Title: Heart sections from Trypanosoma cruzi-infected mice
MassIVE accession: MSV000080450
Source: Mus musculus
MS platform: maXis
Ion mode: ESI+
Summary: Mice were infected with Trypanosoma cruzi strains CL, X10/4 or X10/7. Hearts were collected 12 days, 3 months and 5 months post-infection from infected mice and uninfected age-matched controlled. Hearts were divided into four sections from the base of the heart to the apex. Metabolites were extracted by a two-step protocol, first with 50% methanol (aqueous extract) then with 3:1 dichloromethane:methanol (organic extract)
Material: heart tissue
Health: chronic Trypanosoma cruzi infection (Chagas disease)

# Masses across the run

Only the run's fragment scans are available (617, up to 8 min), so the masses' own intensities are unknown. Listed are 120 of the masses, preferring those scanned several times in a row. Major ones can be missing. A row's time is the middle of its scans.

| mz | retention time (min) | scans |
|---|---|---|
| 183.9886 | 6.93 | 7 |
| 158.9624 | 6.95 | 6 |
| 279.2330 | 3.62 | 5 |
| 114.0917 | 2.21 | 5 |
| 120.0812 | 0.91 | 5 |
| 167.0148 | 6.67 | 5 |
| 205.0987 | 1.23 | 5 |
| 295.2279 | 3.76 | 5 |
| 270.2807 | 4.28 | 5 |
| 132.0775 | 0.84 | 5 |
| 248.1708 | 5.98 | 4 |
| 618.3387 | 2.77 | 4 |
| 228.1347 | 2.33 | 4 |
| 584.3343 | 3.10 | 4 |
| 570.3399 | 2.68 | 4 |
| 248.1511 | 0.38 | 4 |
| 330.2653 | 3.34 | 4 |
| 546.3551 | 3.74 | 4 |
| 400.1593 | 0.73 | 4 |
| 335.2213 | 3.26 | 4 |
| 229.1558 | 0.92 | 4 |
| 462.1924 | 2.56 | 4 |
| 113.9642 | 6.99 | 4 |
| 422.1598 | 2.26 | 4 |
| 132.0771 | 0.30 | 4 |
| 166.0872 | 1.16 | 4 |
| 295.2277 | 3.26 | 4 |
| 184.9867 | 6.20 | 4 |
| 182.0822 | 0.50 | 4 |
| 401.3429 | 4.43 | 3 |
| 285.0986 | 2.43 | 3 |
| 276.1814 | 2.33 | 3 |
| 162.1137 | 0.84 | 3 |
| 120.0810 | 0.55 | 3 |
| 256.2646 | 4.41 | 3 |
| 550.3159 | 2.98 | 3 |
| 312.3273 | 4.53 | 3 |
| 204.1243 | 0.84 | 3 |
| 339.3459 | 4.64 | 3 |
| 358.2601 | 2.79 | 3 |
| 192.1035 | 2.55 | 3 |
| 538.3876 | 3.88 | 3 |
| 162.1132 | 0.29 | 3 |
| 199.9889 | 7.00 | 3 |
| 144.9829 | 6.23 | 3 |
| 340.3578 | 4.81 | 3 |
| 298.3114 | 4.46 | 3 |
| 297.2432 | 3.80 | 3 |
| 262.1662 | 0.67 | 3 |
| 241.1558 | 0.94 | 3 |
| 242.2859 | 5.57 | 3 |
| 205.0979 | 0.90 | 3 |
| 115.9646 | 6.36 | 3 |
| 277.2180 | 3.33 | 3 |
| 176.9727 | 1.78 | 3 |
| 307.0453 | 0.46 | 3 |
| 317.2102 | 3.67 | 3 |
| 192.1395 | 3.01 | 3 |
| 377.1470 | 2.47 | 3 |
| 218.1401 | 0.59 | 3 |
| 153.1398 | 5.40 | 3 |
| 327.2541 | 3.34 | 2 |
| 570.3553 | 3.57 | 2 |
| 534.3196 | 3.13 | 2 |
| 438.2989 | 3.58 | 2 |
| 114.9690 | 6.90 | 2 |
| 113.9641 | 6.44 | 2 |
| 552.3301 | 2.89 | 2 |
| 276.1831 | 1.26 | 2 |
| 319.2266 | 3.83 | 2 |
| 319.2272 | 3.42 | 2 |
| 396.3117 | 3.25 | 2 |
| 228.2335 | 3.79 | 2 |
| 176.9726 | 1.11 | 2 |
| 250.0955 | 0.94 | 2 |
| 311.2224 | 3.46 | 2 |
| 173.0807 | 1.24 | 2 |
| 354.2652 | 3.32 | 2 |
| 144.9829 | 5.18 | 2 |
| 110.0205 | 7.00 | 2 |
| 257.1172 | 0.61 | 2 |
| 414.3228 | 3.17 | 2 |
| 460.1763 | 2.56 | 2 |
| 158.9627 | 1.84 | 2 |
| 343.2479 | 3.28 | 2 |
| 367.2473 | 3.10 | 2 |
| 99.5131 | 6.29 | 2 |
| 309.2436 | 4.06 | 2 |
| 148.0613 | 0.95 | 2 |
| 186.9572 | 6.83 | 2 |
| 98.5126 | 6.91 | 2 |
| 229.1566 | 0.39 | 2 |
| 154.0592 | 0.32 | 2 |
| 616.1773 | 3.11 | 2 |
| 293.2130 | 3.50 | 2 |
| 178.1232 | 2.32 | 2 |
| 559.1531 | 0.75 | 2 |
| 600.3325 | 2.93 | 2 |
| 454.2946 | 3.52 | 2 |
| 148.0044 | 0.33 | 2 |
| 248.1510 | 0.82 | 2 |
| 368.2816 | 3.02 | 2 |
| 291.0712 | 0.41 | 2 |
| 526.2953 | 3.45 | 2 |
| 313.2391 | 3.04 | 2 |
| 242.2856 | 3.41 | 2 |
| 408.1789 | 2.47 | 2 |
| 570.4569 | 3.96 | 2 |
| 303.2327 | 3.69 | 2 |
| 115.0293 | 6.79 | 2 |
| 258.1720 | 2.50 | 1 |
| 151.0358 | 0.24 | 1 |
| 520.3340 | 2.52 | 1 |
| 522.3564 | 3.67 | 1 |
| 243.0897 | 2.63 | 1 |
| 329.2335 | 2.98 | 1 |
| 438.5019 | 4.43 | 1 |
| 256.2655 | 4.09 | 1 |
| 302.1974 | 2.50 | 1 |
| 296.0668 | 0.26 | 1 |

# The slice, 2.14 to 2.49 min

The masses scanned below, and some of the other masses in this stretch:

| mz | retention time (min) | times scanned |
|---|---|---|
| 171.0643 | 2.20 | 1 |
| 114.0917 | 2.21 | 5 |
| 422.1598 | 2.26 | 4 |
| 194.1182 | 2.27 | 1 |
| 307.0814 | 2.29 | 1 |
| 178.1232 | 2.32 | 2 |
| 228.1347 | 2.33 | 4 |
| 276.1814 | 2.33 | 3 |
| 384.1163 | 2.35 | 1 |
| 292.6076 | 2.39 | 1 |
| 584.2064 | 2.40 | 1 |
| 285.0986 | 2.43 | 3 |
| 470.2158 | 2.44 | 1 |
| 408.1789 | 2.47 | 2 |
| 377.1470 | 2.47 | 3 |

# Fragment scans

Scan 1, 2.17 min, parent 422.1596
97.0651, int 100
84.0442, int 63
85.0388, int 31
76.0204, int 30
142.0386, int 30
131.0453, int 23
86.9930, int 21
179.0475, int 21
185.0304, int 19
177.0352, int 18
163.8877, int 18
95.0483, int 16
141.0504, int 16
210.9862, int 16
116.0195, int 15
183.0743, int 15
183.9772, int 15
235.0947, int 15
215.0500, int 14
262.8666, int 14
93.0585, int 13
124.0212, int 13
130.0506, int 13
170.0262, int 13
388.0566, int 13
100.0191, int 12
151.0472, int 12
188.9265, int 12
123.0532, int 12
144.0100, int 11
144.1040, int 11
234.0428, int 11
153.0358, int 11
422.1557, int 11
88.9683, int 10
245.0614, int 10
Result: Best ion formula, uncertain: C16H28N3O8S+. This scan alone may not settle the call. Confidence 0.72.
Peak formulas, by exact mass: 422.1557 = C16H28N3O8S+ precursor; 234.0428 = C8H12NO5S+; 185.0304 = C4H9O8+; 179.0475 = C5H11N2O3S+; 170.0262 = C7H8NO2S+; 141.0504 = C2H9N2O5+; 131.0453 = C4H7N2O3+; 130.0506 = C5H8NO3+; 124.0212 = C6H6NS+; 97.0651 = C6H9O+; 95.0483 = C6H7O+; 88.9683 = C2HO2S+; 85.0388 = C3H5N2O+; 84.0442 = C4H6NO+; 76.0204 = C2H6NS+

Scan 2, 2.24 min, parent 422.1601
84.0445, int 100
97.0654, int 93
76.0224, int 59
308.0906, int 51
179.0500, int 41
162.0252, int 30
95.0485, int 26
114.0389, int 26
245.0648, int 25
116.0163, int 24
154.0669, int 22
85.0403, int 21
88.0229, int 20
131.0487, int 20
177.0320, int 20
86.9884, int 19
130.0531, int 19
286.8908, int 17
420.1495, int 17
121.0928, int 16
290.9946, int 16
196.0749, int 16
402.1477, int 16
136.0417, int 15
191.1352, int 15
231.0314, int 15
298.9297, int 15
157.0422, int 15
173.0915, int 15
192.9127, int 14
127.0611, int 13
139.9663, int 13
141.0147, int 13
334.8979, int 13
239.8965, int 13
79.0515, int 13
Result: C16H28N3O8S+; most likely C16H27N3O8S as [M+H]+. No structure assigned. Confidence 0.74. Likely class: Carboxylic acids and derivatives.
Ranked candidates for C16H27N3O8S [M+H]+: CCC(O)C(CC=O)SCC(NC(=O)CCC(N)C(=O)O)C(=O)NCC(=O)O (in silico) (0.11); not listed (0.89)
Peak formulas, by exact mass: 177.0320 = C5H9N2O3S+; 173.0915 = C7H13N2O3+; 157.0422 = C6H9N2OS+; 154.0669 = C11H8N+; 139.9663 = CH2NO5S+; 136.0417 = C4H10NO2S+; 131.0487 = C9H7O+; 116.0163 = C4H6NOS+; 114.0389 = C5H8NS+; 97.0654 = C6H9O+; 95.0485 = C6H7O+; 88.0229 = C3H6NS+; 85.0403 = C3H5N2O+; 84.0445 = C4H6NO+; 76.0224 = C2H6NS+

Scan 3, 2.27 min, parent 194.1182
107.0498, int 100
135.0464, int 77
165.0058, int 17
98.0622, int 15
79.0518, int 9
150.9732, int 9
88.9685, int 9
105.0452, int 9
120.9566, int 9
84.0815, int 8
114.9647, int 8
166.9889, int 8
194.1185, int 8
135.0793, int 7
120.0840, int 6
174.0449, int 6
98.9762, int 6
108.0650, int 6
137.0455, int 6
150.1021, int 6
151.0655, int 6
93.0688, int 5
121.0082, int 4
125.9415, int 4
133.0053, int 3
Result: Ion formula C11H16NO2+; adduct and structure open. Some main peaks are unassigned, so the spectrum may be mixed.

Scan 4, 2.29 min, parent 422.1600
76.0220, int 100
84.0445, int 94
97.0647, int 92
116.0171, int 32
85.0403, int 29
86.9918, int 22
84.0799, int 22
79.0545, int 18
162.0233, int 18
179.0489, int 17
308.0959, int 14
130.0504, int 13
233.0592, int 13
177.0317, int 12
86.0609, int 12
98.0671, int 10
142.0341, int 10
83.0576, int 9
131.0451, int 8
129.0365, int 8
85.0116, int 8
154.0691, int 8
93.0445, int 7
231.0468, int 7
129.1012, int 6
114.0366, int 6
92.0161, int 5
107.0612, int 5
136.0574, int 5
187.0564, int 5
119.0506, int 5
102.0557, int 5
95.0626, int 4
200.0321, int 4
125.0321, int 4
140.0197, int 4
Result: C16H28N3O8S+; most likely C16H27N3O8S as [M+H]+. No structure assigned. Confidence 0.77. Likely class: Carboxylic acids and derivatives.
Peak formulas, by exact mass: 308.0959 = C15H18NO4S+; 233.0592 = C8H13N2O4S+; 162.0233 = C5H8NO3S+; 154.0691 = C8H12NS+; 131.0451 = C4H7N2O3+; 130.0504 = C5H8NO3+; 129.1012 = C6H13N2O+; 129.0365 = C6H9OS+; 119.0506 = C8H7O+; 116.0171 = C4H6NOS+; 114.0366 = C5H8NS+; 107.0612 = C6H7N2+; 102.0557 = C4H8NO2+; 97.0647 = C6H9O+; 93.0445 = C5H5N2+; 92.0161 = C2H6NOS+; 86.0609 = C4H8NO+; 85.0403 = C3H5N2O+; 85.0116 = C4H5S+; 84.0799 = C5H10N+; 84.0445 = C4H6NO+; 79.0545 = C6H7+; 76.0220 = C2H6NS+

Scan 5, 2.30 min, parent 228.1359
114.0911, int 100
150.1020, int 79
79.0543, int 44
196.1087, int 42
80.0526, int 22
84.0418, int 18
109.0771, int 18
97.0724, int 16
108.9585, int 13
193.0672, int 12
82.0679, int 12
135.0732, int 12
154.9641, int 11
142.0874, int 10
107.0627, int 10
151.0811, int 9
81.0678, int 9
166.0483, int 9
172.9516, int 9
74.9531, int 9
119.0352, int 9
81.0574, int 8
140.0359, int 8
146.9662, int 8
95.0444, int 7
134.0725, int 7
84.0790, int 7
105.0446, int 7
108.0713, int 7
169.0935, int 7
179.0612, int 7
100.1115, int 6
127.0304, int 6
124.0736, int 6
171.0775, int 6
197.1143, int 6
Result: Best ion formula, uncertain: C10H18N3O3+. This scan alone may not settle the call. Confidence 0.70.
Peak formulas, by exact mass: 196.1087 = C9H14N3O2+; 171.0775 = C7H11N2O3+; 150.1020 = C8H12N3+; 142.0874 = C7H12NO2+; 140.0359 = C6H6NO3+; 134.0725 = C7H8N3+; 114.0911 = C6H12NO+; 109.0771 = C6H9N2+; 105.0446 = C6H5N2+; 100.1115 = C6H14N+; 79.0543 = C6H7+

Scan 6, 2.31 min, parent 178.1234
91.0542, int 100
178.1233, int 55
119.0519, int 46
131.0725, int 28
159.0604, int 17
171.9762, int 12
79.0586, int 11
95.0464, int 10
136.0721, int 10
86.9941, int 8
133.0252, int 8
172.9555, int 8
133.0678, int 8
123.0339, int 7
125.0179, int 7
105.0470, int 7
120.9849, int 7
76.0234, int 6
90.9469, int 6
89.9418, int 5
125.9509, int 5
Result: C11H16NO+; most likely C11H15NO as [M+H]+. No structure assigned. Confidence 0.70.
Peak formulas, by exact mass: 178.1233 = C11H16NO+ precursor; 91.0542 = C7H7+

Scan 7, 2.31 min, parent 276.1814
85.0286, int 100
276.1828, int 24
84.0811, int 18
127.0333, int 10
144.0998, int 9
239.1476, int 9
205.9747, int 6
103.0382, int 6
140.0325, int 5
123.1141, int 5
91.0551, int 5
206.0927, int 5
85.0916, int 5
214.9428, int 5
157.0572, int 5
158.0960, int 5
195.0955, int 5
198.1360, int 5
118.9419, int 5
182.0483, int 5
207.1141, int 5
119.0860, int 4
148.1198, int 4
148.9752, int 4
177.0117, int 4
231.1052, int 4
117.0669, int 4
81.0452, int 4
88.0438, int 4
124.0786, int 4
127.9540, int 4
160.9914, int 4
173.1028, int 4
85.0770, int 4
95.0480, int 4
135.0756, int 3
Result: Best ion formula, uncertain: C13H26NO5+. Confidence 0.55.
Peak formulas, by exact mass: 276.1828 = C13H26NO5+ precursor; 158.0960 = C11H12N+; 119.0860 = C9H11+; 103.0382 = C4H7O3+; 91.0551 = C7H7+; 85.0286 = C4H5O2+; 84.0811 = C5H10N+

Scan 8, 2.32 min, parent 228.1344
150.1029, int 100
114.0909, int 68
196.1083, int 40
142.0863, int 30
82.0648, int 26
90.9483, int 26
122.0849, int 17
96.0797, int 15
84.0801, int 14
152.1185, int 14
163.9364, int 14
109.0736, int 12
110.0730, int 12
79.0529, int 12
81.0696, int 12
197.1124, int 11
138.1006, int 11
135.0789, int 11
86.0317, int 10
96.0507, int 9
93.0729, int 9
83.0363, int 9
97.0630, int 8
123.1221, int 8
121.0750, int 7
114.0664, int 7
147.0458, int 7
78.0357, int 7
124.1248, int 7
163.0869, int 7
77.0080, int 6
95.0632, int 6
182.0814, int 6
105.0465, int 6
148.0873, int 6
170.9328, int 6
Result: Best ion formula, uncertain: C10H18N3O3+. This scan alone may not settle the call. Confidence 0.70.
Peak formulas, by exact mass: 196.1083 = C9H14N3O2+; 182.0814 = C9H12NO3+; 163.0869 = C9H11N2O+; 152.1185 = C8H14N3+; 150.1029 = C8H12N3+; 148.0873 = C8H10N3+; 142.0863 = C7H12NO2+; 121.0750 = C7H9N2+; 114.0909 = C6H12NO+; 114.0664 = C4H8N3O+; 105.0465 = C6H5N2+; 96.0797 = C6H10N+; 84.0801 = C5H10N+; 82.0648 = C5H8N+; 81.0696 = C6H9+; 79.0529 = C6H7+

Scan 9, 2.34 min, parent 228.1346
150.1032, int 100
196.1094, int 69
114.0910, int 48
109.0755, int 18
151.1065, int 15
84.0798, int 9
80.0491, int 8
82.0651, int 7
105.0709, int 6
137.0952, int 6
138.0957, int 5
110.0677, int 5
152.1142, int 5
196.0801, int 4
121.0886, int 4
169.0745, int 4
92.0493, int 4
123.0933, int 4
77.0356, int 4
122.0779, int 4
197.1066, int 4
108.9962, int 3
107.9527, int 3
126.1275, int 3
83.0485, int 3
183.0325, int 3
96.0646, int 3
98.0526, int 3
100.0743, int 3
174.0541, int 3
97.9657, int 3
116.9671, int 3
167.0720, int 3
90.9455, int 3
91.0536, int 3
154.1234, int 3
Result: Best ion formula, uncertain: C10H18N3O3+. This scan alone may not settle the call. Confidence 0.68.
Peak formulas, by exact mass: 196.1094 = C9H14N3O2+; 150.1032 = C8H12N3+; 123.0933 = C7H11N2+; 114.0910 = C6H12NO+; 109.0755 = C6H9N2+; 105.0709 = C8H9+; 92.0493 = C6H6N+; 84.0798 = C5H10N+; 82.0651 = C5H8N+; 80.0491 = C5H6N+

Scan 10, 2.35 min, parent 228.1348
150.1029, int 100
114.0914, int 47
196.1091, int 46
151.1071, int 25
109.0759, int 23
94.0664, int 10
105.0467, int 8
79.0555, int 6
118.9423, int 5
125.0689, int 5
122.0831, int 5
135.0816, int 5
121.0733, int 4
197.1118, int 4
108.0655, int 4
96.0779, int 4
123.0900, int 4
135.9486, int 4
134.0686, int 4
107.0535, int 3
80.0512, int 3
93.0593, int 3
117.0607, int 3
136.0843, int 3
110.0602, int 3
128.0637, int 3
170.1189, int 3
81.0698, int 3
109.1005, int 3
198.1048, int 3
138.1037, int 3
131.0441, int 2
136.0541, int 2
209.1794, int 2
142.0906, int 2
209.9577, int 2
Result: Best ion formula, uncertain: C10H18N3O3+. This scan alone may not settle the call. Confidence 0.70.
Peak formulas, by exact mass: 196.1091 = C9H14N3O2+; 150.1029 = C8H12N3+; 135.0816 = C9H11O+; 122.0831 = C4H12NO3+; 114.0914 = C6H12NO+; 109.0759 = C6H9N2+; 108.0655 = C3H10NO3+; 94.0664 = C6H8N+; 79.0555 = C6H7+

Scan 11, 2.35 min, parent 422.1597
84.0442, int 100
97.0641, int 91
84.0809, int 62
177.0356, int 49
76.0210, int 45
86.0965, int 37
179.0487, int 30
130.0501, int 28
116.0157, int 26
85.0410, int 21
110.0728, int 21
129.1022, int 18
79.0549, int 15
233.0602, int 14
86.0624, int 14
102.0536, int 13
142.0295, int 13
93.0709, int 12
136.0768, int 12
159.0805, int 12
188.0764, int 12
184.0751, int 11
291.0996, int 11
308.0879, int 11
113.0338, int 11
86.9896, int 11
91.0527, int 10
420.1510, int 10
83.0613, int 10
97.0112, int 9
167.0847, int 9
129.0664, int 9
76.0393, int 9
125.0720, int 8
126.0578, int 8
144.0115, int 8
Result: C16H28N3O8S+; most likely C16H27N3O8S as [M+H]+. No structure assigned. Confidence 0.75. Likely class: Carboxylic acids and derivatives.
Peak formulas, by exact mass: 308.0879 = C13H14N3O6+; 233.0602 = C8H13N2O4S+; 159.0805 = C11H11O+; 144.0115 = C5H6NO2S+; 136.0768 = C8H10NO+; 130.0501 = C5H8NO3+; 129.1022 = C6H13N2O+; 129.0664 = C5H9N2O2+; 125.0720 = C6H9N2O+; 116.0157 = C4H6NOS+; 113.0338 = C4H5N2O2+; 102.0536 = C4H8NO2+; 97.0641 = C6H9O+; 97.0112 = C5H5S+; 93.0709 = C7H9+; 86.9896 = C3H3OS+; 86.0965 = C5H12N+; 85.0410 = C3H5N2O+; 84.0809 = C5H10N+; 84.0442 = C4H6NO+; 83.0613 = C4H7N2+; 79.0549 = C6H7+; 76.0393 = C2H6NO2+; 76.0210 = C2H6NS+

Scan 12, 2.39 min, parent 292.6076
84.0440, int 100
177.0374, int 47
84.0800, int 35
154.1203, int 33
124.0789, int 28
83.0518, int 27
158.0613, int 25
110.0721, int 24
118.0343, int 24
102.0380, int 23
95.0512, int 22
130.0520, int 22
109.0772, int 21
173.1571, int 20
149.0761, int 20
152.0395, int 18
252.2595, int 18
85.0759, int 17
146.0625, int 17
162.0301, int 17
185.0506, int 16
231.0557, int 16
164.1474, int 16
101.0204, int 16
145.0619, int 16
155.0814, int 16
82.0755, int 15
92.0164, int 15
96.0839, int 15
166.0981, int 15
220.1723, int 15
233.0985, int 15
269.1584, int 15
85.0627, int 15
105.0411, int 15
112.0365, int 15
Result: By mass alone: 85.0759 C4H9N2+, 84.0800 C5H10N+. No confident formula. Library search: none.

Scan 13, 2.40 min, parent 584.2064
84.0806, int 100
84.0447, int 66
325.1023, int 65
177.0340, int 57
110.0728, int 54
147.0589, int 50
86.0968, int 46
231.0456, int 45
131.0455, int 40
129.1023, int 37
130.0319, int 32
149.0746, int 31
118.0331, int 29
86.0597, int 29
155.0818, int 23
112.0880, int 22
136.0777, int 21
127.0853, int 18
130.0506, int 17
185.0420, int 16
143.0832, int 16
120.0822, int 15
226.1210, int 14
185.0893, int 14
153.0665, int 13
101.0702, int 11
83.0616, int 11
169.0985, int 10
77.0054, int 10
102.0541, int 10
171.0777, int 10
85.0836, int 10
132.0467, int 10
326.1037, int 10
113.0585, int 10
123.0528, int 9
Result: C21H38N5O10S2+; most likely C21H37N5O10S2 as [M+H]+. No structure assigned. This scan alone may not settle the call. Confidence 0.88.
Ranked candidates for C21H37N5O10S2 [M+H]+: CC(C)(CO)C(O)C(=O)NCCC(=O)NCCSSCC(NC(=O)CCC(N)C(=O)O)C(=O)NCC(=O)O (in silico) (0.19); not listed (0.81)
Peak formulas, by exact mass: 171.0777 = C7H11N2O3+; 169.0985 = C8H13N2O2+; 155.0818 = C7H11N2O2+; 153.0665 = C7H9N2O2+; 149.0746 = C5H13N2OS+; 147.0589 = C5H11N2OS+; 143.0832 = C6H11N2O2+; 131.0455 = C4H7N2O3+; 130.0506 = C5H8NO3+; 130.0319 = C5H8NOS+; 129.1023 = C6H13N2O+; 120.0822 = C8H10N+; 118.0331 = C4H8NOS+; 112.0880 = C5H10N3+; 102.0541 = C4H8NO2+; 101.0702 = C4H9N2O+; 86.0968 = C5H12N+; 86.0597 = C4H8NO+; 84.0806 = C5H10N+; 84.0447 = C4H6NO+; 83.0616 = C4H7N2+; 77.0054 = C2H5OS+

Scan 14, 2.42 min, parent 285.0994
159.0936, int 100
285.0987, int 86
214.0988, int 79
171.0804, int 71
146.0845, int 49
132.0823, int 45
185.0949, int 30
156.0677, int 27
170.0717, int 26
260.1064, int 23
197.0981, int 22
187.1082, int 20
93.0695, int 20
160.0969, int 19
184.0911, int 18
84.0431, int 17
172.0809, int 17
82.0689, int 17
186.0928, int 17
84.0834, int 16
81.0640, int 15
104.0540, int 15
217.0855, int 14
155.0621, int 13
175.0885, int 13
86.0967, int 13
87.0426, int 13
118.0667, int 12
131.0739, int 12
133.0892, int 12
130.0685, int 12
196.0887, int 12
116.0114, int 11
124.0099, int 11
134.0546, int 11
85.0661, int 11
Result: By mass alone: 86.0967 C5H12N+, 85.0661 C5H9O+. Tentative formulas, best first: C12H18N2O4P+ 0.14. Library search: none.

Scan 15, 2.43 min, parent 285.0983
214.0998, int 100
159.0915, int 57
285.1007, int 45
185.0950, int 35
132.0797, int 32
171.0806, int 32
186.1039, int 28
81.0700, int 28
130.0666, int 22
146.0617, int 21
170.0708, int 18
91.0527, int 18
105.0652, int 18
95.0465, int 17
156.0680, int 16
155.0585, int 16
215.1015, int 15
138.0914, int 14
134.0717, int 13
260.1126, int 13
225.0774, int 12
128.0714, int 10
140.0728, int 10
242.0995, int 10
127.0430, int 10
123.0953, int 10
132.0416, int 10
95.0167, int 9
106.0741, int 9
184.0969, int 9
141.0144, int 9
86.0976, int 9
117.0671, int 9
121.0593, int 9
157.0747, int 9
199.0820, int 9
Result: Best ion formula, uncertain: C14H13N4O3+. Confidence 0.53.
Ranked candidates for C14H12N4O3 [M+H]+: Nc1ccc(-c2ccc(C=NN3CC(=O)NC3=O)o2)cc1 (0.22); Cc1ccc(-c2cnc(C=NN3CC(=O)NC3=O)o2)cc1 (0.04); not listed (0.74)
Peak formulas, by exact mass: 285.1007 = C14H13N4O3+ precursor; 225.0774 = C12H9N4O+; 214.0998 = C12H12N3O+; 186.1039 = C11H12N3+; 171.0806 = C12H11O+; 170.0708 = C10H8N3+; 159.0915 = C10H11N2+; 146.0617 = C9H8NO+; 134.0717 = C7H8N3+; 132.0797 = C9H10N+; 132.0416 = C3H6N3O3+; 130.0666 = C9H8N+; 81.0700 = C6H9+

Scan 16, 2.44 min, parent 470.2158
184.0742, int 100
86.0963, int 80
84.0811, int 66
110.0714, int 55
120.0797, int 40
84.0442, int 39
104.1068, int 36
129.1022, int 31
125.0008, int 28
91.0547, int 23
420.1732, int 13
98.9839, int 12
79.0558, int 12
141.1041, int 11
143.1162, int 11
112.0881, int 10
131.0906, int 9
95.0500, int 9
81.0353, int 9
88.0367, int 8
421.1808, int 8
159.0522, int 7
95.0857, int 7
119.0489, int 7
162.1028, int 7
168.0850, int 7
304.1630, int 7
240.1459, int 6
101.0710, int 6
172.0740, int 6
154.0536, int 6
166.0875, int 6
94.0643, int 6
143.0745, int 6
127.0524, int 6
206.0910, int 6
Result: Tentatively the lipid PC 11:1;O2 (C19H36NO10P, [M+H]+). Confidence 0.59.
Peak formulas, by exact mass: 240.1459 = C9H22NO6+; 184.0742 = C5H15NO4P+; 172.0740 = C4H15NO4P+; 166.0875 = C9H12NO2+; 127.0524 = C3H12O3P+; 125.0008 = C2H6O4P+; 120.0797 = C8H10N+; 119.0489 = C8H7O+; 104.1068 = C5H14NO+; 98.9839 = H4O4P+; 95.0857 = C7H11+; 95.0500 = C6H7O+; 94.0643 = C6H8N+; 91.0547 = C7H7+; 86.0963 = C5H12N+; 84.0811 = C5H10N+; 84.0442 = C4H6NO+; 81.0353 = C5H5O+; 79.0558 = C6H7+

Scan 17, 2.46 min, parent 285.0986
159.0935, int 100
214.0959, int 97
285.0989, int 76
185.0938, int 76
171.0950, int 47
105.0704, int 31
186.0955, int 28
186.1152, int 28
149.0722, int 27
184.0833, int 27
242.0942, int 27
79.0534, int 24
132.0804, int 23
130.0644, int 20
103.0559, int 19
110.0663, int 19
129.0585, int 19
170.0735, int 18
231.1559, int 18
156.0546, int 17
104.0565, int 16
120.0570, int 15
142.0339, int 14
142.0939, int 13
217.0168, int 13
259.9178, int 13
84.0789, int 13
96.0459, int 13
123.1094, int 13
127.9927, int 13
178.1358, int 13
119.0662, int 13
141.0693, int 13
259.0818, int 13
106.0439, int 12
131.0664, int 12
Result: Mass differences fit HNCO to 242.0942, C5H7NO3 to 156.0546. By mass alone: 105.0704 C8H9+, 96.0459 C5H6NO+. Tentative formulas, best first: C14H13N4O3+ 0.26. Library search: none.

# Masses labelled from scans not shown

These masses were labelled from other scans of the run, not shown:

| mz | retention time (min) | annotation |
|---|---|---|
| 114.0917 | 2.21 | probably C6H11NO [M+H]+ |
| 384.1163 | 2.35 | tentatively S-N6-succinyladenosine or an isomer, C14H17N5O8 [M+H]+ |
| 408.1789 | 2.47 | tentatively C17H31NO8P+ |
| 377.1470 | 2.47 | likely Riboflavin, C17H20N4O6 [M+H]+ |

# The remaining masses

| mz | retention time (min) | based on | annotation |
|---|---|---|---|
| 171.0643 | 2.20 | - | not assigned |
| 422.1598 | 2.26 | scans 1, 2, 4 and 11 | probably C16H27N3O8S [M+H]+ |
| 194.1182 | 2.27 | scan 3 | probably C11H16NO2+ (the spectrum may be mixed) |
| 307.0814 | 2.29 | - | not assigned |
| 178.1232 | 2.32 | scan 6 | probably C11H15NO [M+H]+ |
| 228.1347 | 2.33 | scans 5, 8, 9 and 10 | tentatively C10H18N3O3+ |
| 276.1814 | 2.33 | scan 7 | tentatively C13H26NO5+ |
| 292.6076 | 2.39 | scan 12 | not assigned |
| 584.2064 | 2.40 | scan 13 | probably C21H37N5O10S2 [M+H]+ |
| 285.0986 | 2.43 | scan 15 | tentatively C14H13N4O3+ |
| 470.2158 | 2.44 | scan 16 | tentatively PC 11:1;O2, C19H36NO10P [M+H]+ |